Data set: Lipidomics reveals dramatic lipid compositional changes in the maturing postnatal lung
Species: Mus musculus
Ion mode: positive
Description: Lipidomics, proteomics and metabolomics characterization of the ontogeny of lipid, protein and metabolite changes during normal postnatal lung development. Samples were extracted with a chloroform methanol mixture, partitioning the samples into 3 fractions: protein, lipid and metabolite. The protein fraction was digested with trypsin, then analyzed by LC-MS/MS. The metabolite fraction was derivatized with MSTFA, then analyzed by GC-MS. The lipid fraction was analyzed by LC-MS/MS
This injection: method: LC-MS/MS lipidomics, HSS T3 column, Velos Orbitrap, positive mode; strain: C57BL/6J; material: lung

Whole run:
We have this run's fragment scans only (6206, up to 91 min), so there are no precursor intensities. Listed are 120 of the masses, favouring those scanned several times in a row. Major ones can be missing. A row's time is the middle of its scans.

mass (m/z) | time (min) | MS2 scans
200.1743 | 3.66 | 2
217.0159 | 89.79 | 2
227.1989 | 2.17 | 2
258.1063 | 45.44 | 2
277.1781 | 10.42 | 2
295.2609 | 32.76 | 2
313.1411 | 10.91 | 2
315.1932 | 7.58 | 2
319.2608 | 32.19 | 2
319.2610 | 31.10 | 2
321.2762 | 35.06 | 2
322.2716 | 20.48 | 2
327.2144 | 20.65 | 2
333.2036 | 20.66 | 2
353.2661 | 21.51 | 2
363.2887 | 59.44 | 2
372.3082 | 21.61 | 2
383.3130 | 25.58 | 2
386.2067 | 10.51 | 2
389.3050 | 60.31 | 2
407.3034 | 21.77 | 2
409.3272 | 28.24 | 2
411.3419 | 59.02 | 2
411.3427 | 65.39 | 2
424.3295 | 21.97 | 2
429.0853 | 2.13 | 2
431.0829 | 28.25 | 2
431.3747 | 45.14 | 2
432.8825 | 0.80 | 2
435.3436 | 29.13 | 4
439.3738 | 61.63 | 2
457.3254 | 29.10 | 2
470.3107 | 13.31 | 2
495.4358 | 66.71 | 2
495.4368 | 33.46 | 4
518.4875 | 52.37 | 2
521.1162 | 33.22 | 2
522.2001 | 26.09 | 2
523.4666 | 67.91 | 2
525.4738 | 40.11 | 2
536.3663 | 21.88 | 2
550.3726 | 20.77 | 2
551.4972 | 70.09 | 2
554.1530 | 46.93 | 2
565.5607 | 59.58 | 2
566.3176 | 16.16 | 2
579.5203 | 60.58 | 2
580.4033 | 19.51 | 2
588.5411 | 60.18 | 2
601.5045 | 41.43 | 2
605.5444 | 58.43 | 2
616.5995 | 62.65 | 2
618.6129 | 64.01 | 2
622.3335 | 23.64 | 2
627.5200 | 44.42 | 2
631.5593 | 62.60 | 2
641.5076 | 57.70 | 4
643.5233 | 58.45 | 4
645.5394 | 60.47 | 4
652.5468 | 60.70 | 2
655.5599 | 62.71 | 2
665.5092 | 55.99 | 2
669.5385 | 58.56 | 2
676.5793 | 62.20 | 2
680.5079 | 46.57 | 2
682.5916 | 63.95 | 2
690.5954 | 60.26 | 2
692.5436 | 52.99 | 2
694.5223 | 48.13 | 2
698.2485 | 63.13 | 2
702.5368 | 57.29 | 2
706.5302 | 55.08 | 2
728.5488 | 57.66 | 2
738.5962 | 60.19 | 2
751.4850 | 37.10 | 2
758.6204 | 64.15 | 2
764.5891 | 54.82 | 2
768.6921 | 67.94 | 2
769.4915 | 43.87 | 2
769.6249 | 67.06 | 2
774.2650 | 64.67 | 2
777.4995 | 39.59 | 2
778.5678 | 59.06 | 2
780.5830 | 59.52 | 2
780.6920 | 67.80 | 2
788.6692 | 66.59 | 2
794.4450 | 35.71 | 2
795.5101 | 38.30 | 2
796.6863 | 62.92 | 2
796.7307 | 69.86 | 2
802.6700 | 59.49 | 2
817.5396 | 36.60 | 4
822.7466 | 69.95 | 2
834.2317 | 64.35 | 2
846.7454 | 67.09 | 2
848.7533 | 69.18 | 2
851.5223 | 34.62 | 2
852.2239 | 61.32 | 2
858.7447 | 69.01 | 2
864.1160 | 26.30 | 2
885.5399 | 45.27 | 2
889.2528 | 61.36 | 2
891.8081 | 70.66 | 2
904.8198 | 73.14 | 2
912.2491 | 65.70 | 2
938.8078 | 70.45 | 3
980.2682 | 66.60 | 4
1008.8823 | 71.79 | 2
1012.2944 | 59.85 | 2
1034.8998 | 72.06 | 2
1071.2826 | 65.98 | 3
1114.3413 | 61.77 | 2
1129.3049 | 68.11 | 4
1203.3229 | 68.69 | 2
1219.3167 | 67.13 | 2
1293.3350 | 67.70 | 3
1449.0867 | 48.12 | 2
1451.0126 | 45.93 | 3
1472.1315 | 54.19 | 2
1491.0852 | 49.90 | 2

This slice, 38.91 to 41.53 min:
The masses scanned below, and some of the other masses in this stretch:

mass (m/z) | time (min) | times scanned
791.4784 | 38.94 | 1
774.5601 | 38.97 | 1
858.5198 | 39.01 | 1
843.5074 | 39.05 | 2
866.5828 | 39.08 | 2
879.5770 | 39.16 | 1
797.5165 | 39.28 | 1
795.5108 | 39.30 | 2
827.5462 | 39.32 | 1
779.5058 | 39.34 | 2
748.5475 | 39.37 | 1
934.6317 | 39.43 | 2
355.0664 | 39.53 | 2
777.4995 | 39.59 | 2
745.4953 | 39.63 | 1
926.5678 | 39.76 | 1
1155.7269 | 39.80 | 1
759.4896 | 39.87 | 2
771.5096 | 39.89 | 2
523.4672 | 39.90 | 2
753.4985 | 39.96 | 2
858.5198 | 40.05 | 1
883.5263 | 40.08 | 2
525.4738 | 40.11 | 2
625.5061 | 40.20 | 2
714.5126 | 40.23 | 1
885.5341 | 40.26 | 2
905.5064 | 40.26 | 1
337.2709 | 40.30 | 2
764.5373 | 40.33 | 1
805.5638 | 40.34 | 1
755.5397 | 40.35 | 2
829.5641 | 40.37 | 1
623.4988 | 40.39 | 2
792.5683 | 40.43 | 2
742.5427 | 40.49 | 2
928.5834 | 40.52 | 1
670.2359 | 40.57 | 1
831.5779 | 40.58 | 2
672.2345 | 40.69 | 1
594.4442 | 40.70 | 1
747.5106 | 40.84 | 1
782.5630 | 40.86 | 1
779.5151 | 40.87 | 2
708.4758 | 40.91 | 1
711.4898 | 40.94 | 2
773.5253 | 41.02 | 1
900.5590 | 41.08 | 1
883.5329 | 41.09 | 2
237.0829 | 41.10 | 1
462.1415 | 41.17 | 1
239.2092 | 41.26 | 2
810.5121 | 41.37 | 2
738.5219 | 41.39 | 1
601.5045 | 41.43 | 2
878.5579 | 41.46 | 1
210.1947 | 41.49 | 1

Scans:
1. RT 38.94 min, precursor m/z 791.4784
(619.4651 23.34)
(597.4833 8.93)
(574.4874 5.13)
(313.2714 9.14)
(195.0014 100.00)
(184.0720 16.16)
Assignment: Likely formula C42H73O10P ([M+Na]+, ion C42H73NaO10P+). (p = 0.98). Likely class: Glycerophospholipids.
Peaks: 195.0014: C3H9NaO6P+; 313.2714: C19H37O3+

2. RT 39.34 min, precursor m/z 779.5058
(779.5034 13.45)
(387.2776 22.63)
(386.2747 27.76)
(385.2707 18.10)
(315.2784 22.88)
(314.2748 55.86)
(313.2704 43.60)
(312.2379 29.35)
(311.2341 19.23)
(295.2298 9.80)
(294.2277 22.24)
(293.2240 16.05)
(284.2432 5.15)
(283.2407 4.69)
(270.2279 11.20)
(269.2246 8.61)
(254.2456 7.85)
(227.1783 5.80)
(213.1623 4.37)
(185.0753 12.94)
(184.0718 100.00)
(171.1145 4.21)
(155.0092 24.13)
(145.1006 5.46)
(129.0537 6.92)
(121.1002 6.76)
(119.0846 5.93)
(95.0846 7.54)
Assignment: Small ions: 145.1006 C11H13+, 121.1002 C9H13+, 119.0846 C9H11+, 95.0846 C7H11+.

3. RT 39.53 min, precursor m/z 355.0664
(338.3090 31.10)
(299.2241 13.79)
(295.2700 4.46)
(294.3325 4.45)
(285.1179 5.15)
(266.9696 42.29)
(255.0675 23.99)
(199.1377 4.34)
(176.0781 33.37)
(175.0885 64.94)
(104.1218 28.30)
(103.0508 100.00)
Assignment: Reads as siloxane background ion. This scan alone may not settle the call. (p = 0.93)

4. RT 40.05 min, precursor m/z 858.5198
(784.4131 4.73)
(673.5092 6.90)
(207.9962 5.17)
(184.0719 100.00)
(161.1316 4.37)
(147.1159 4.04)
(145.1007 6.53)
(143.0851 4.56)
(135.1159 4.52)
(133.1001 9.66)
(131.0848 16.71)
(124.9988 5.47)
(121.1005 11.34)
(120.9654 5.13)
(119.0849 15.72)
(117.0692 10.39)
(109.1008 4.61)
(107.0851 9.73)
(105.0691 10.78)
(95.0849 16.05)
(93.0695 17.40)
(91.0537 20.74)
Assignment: Likely formula C48H76NO10P ([M+H]+, ion C48H77NO10P+). (p = 0.85).
Peaks: 91.0537: C7H7+; 93.0695: C7H9+; 95.0849: C7H11+; 105.0691: C8H9+; 107.0851: C8H11+; 109.1008: C8H13+; 117.0692: C9H9+; 119.0849: C9H11+; 121.1005: C9H13+; 124.9988: C2H6O4P+; 131.0848: C10H11+; 133.1001: C10H13+; 135.1159: C10H15+; 143.0851: C11H11+; 145.1007: C11H13+; 147.1159: C11H15+; 161.1316: C12H17+; 184.0719: C5H15NO4P+

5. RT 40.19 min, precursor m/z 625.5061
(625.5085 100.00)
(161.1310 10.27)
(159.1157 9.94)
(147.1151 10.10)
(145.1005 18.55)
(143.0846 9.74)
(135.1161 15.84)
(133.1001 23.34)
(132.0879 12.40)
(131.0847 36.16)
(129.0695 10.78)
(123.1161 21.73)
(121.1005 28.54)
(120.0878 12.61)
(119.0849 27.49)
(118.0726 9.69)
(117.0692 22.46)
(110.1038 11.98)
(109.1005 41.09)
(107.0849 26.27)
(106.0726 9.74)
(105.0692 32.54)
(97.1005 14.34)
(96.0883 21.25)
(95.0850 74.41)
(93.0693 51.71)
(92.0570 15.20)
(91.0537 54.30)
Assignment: Small ions: 161.1310 C12H17+, 159.1157 C12H15+, 147.1151 C11H15+, 145.1005 C11H13+, 143.0846 C11H11+, 135.1161 C10H15+, 133.1001 C10H13+, 131.0847 C10H11+, 129.0695 C10H9+, 123.1161 C9H15+, 121.1005 C9H13+, 119.0849 C9H11+, 117.0692 C9H9+, 109.1005 C8H13+, 107.0849 C8H11+, 105.0692 C8H9+, 97.1005 C7H13+, 95.0850 C7H11+, 93.0693 C7H9+, 91.0537 C7H7+.

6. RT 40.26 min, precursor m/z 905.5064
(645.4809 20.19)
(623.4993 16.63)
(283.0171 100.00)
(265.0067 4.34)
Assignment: Lipid PI 38:6 (C47H79O13P, [M+Na]+); chains and positions are not fixed. (p = 0.98).
Peaks: 265.0067: C6H11NaO8P+; 283.0171: C6H13NaO9P+

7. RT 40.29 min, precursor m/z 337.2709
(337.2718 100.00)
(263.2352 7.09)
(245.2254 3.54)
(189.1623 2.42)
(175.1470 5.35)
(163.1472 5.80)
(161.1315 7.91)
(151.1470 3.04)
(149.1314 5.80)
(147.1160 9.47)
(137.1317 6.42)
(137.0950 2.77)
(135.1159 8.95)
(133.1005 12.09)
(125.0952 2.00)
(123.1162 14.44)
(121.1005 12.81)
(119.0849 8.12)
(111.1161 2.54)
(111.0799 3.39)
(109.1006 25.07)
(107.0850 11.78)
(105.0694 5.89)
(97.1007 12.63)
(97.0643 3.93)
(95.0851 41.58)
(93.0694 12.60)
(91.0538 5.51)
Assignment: Likely the lipid MG 18:2 (C21H38O4, [M+H-H2O]+). (p = 0.72).
Peaks: 91.0538: C7H7+; 93.0694: C7H9+; 95.0851: C7H11+; 97.0643: C6H9O+; 97.1007: C7H13+; 105.0694: C8H9+; 107.0850: C8H11+; 109.1006: C8H13+; 111.0799: C7H11O+; 111.1161: C8H15+; 119.0849: C9H11+; 121.1005: C9H13+; 123.1162: C9H15+; 125.0952: C8H13O+; 133.1005: C10H13+; 135.1159: C10H15+; 137.0950: C9H13O+; 137.1317: C10H17+; 147.1160: C11H15+; 149.1314: C11H17+; 151.1470: C11H19+; 161.1315: C12H17+; 163.1472: C12H19+; 175.1470: C13H19+; 189.1623: C14H21+; 245.2254: C18H29+; 263.2352: C18H31O+; 337.2718: precursor

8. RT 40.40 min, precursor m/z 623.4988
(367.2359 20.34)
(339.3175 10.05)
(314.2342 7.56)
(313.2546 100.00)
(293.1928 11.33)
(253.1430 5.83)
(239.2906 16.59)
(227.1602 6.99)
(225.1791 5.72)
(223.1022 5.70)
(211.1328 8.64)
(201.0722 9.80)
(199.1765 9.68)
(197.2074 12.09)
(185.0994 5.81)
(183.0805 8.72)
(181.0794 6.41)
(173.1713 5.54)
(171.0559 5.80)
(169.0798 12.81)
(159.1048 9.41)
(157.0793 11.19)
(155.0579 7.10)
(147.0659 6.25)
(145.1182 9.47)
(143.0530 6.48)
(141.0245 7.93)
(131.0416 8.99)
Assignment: Ion formula C41H67O4+; adduct and structure open. This scan alone may not settle the call.

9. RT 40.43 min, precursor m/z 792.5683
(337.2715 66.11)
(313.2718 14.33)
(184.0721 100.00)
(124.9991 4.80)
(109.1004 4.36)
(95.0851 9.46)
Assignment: A weak lead: PS 36:0, C42H82NO10P, [M+H]+. This scan alone may not settle the call. (p = 0.51).
Peaks: 95.0851: C7H11+; 109.1004: C8H13+; 124.9991: C2H6O4P+; 184.0721: C5H15NO4P+; 313.2718: C19H37O3+; 337.2715: C21H37O3+

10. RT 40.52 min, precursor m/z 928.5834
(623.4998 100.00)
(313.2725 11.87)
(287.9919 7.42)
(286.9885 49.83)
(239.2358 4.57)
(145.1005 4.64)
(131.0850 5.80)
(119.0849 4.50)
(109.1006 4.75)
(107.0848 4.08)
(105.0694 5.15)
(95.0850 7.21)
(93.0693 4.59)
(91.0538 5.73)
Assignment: Small ions: 131.0850 C10H11+, 105.0694 C8H9+, 95.0850 C7H11+, 91.0538 C7H7+.

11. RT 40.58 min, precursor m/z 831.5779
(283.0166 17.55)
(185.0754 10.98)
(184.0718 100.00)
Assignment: Ion formula probably C44H84N2O10P+. This ion alone may not settle the call. (p = 0.51).
Peaks: 184.0718: C5H15NO4P+

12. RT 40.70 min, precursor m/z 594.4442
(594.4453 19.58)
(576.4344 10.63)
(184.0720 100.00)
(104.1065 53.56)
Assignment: Lipid: LPC 23:0 (C31H64NO7P, [M+H]+).
Peaks: 104.1065: C5H14NO+; 184.0720: C5H15NO4P+; 576.4344: C31H63NO6P+; 594.4453: precursor

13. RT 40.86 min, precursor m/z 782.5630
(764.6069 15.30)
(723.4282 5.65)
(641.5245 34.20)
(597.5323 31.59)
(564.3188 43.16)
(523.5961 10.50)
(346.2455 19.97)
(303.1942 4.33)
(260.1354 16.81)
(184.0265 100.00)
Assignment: Ion formula probably C44H81NO8P+. (p = 0.80).
Peaks: 184.0265: C8H9O3P+•; 303.1942: C19H27O3+; 597.5323: C37H74O3P+; 641.5245: C38H74O5P+

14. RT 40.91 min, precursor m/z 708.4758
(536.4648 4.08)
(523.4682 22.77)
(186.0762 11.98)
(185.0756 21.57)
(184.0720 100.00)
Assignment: Lipid PS 30:0 (C36H70NO10P, [M+H]+); chains and positions are not fixed. (p = 0.92).
Peaks: 184.0720: C5H15NO4P+; 523.4682: C33H63O4+; 536.4648: C33H62NO4+

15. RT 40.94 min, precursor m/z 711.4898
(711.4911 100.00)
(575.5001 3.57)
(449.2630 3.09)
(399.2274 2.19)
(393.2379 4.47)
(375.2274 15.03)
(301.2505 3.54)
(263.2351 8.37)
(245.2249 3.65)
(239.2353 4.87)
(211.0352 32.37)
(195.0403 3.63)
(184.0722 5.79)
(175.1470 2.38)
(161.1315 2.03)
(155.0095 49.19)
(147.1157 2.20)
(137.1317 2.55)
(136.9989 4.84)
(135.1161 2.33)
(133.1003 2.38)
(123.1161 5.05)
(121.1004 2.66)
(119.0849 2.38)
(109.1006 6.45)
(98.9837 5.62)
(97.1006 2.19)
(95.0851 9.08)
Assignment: Candidate ion formulas, none certain: C40H72O8P+ 0.51. The first would be C40H71O8P as [M+H]+. If C40H72O8P+: fragments: 575.5001 C37H67O4+, 449.2630 C22H42O7P+, 399.2274 C21H36O5P+, 393.2379 C19H38O6P+, 375.2274 C19H36O5P+, 301.2505 C21H33O+, 263.2351 C18H31O+, 245.2249 C18H29+, 239.2353 C16H31O+, 211.0352 C6H12O6P+, 195.0403 C6H12O5P+, 175.1470 C13H19+, 161.1315 C12H17+, 155.0095 C3H8O5P+, 147.1157 C11H15+, 137.1317 C10H17+, 136.9989 C3H6O4P+, 135.1161 C10H15+, 133.1003 C10H13+, 123.1161 C9H15+, 121.1004 C9H13+, 119.0849 C9H11+, 109.1006 C8H13+, 98.9837 H4O4P+, 97.1006 C7H13+, 95.0851 C7H11+.

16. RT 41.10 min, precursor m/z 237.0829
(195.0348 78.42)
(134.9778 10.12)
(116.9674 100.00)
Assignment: Reads as inorganic or metal-containing ion. (p = 0.93)

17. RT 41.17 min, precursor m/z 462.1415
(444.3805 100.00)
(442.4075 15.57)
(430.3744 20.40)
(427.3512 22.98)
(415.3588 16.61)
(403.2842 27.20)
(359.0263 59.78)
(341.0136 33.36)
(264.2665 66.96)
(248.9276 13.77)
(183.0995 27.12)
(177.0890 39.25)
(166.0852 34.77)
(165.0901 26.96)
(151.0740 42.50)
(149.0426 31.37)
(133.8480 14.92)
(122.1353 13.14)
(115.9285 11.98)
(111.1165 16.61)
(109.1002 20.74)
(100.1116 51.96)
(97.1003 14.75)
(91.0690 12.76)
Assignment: Small ions: 111.1165 C8H15+, 109.1002 C8H13+, 100.1116 C6H14N+, 97.1003 C7H13+.

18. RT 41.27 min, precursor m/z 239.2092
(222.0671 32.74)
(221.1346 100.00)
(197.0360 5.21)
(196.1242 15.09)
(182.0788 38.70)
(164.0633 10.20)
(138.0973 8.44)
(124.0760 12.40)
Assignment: Ion formula C14H27N2O+; adduct and structure open. This scan alone may not settle the call. Some main peaks are unassigned, so the spectrum may be mixed.

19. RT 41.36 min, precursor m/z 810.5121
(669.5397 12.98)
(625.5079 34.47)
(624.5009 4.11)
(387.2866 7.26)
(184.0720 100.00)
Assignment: A weak lead: PS 38:6, C44H74NO10P, [M+H]+. The selected precursor is its M+2 isotope peak. (p = 0.56)

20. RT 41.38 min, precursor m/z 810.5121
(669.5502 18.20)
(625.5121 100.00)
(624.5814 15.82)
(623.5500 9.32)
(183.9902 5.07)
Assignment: Ion formula probably C44H75NO10P+. The selected precursor is its M+2 isotope peak. (p = 0.51)

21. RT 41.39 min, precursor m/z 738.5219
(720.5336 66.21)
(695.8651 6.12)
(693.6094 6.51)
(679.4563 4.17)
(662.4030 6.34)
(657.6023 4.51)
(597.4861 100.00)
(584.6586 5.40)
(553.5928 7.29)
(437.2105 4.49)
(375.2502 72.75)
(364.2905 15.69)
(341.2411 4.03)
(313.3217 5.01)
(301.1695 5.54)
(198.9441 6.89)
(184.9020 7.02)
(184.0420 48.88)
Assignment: Ion formula probably C38H77NO10P+. (p = 0.55).
Peaks: 341.2411: C16H38O5P+; 375.2502: C23H35O4+

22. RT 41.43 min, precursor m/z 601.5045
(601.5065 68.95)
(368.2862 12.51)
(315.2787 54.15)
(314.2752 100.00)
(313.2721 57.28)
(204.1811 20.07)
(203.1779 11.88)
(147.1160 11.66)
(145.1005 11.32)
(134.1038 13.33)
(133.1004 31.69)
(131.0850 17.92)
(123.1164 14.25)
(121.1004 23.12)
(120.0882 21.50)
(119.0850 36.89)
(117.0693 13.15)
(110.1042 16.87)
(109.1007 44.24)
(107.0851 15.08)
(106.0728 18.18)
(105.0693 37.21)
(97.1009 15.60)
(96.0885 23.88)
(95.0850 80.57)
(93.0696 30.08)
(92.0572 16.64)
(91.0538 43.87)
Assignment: Small ions: 147.1160 C11H15+, 145.1005 C11H13+, 133.1004 C10H13+, 131.0850 C10H11+, 123.1164 C9H15+, 121.1004 C9H13+, 119.0850 C9H11+, 117.0693 C9H9+, 109.1007 C8H13+, 107.0851 C8H11+, 105.0693 C8H9+, 97.1009 C7H13+, 95.0850 C7H11+, 93.0696 C7H9+, 91.0538 C7H7+.

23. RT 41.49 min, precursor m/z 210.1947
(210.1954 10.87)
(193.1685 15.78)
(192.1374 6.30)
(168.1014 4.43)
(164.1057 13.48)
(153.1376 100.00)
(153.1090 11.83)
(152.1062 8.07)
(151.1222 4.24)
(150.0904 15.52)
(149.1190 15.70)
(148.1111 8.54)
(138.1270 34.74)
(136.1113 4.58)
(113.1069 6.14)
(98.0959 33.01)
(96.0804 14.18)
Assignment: Likely formula C12H23N3 ([M+H]+, ion C12H24N3+). (p = 0.84).
Peaks: 96.0804: C6H10N+; 98.0959: C6H12N+; 113.1069: C6H13N2+; 136.1113: C9H14N+; 138.1270: C9H16N+; 149.1190: C10H15N+•; 153.1376: C9H17N2+; 193.1685: C12H21N2+; 210.1954: precursor

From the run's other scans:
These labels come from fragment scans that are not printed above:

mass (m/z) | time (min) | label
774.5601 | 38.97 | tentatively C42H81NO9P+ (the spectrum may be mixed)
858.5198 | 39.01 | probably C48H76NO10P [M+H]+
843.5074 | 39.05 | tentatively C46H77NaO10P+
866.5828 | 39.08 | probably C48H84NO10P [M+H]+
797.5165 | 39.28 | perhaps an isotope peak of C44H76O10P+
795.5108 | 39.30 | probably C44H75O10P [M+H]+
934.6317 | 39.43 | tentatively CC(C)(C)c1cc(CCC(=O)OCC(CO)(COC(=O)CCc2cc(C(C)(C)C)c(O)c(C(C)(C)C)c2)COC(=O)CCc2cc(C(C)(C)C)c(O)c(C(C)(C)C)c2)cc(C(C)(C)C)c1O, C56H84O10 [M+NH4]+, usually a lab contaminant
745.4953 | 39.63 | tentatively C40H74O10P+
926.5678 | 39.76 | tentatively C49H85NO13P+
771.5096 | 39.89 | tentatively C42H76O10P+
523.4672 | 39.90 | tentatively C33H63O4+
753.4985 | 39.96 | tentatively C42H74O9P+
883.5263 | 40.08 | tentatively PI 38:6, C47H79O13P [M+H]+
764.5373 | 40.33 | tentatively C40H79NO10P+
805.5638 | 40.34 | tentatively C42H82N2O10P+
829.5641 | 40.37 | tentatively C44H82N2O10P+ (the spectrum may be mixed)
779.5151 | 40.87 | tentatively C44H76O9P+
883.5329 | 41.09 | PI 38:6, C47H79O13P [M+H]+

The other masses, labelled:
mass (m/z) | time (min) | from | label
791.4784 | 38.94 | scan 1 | probably C42H73O10P [M+Na]+
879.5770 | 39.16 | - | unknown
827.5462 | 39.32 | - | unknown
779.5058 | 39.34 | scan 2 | unknown
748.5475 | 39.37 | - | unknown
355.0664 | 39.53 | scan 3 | probably a siloxane background ion
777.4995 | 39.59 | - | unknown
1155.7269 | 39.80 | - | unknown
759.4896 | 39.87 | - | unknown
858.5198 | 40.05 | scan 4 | probably C48H76NO10P [M+H]+
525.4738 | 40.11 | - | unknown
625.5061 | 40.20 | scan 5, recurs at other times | unknown (perhaps background, or a peak's tail)
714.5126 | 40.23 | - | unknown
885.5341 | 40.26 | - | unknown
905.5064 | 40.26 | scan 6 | PI 38:6, C47H79O13P [M+Na]+
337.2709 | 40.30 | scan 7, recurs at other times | likely MG 18:2, C21H38O4 [M+H-H2O]+ (perhaps background, or a peak's tail)
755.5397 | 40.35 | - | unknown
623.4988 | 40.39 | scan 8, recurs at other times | probably C41H67O4+ (perhaps background, or a peak's tail)
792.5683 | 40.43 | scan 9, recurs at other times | tentatively PS 36:0, C42H82NO10P [M+H]+ (perhaps background, or a peak's tail)
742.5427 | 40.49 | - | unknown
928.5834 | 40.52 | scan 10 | unknown
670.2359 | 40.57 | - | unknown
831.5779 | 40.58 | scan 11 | tentatively C44H84N2O10P+
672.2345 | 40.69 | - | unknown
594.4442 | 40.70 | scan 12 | LPC 23:0, C31H64NO7P [M+H]+
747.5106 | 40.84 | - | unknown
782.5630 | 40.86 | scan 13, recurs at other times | tentatively C44H81NO8P+ (perhaps background, or a peak's tail)
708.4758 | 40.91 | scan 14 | PS 30:0, C36H70NO10P [M+H]+
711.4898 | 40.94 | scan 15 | unknown
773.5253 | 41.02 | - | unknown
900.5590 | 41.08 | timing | probably [M+NH4]+ of the molecule that gives 883.5329 (PI 38:6)
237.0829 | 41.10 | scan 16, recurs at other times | probably an inorganic or metal-containing ion (perhaps background, or a peak's tail)
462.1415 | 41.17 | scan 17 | unknown
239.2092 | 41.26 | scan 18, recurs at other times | probably C14H27N2O+ (the spectrum may be mixed) (perhaps background, or a peak's tail)
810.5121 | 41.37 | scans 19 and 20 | perhaps an isotope peak of C44H75NO10P+
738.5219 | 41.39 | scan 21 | tentatively C38H77NO10P+
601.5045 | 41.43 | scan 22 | unknown
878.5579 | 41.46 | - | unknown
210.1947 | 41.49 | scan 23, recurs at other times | probably C12H23N3 [M+H]+ (perhaps background, or a peak's tail)

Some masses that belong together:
- At 41.09 min, 2 masses probably come from one molecule, PI 38:6 (C47H79O13P): 883.5329 [M+H]+ and 900.5590 [M+NH4]+.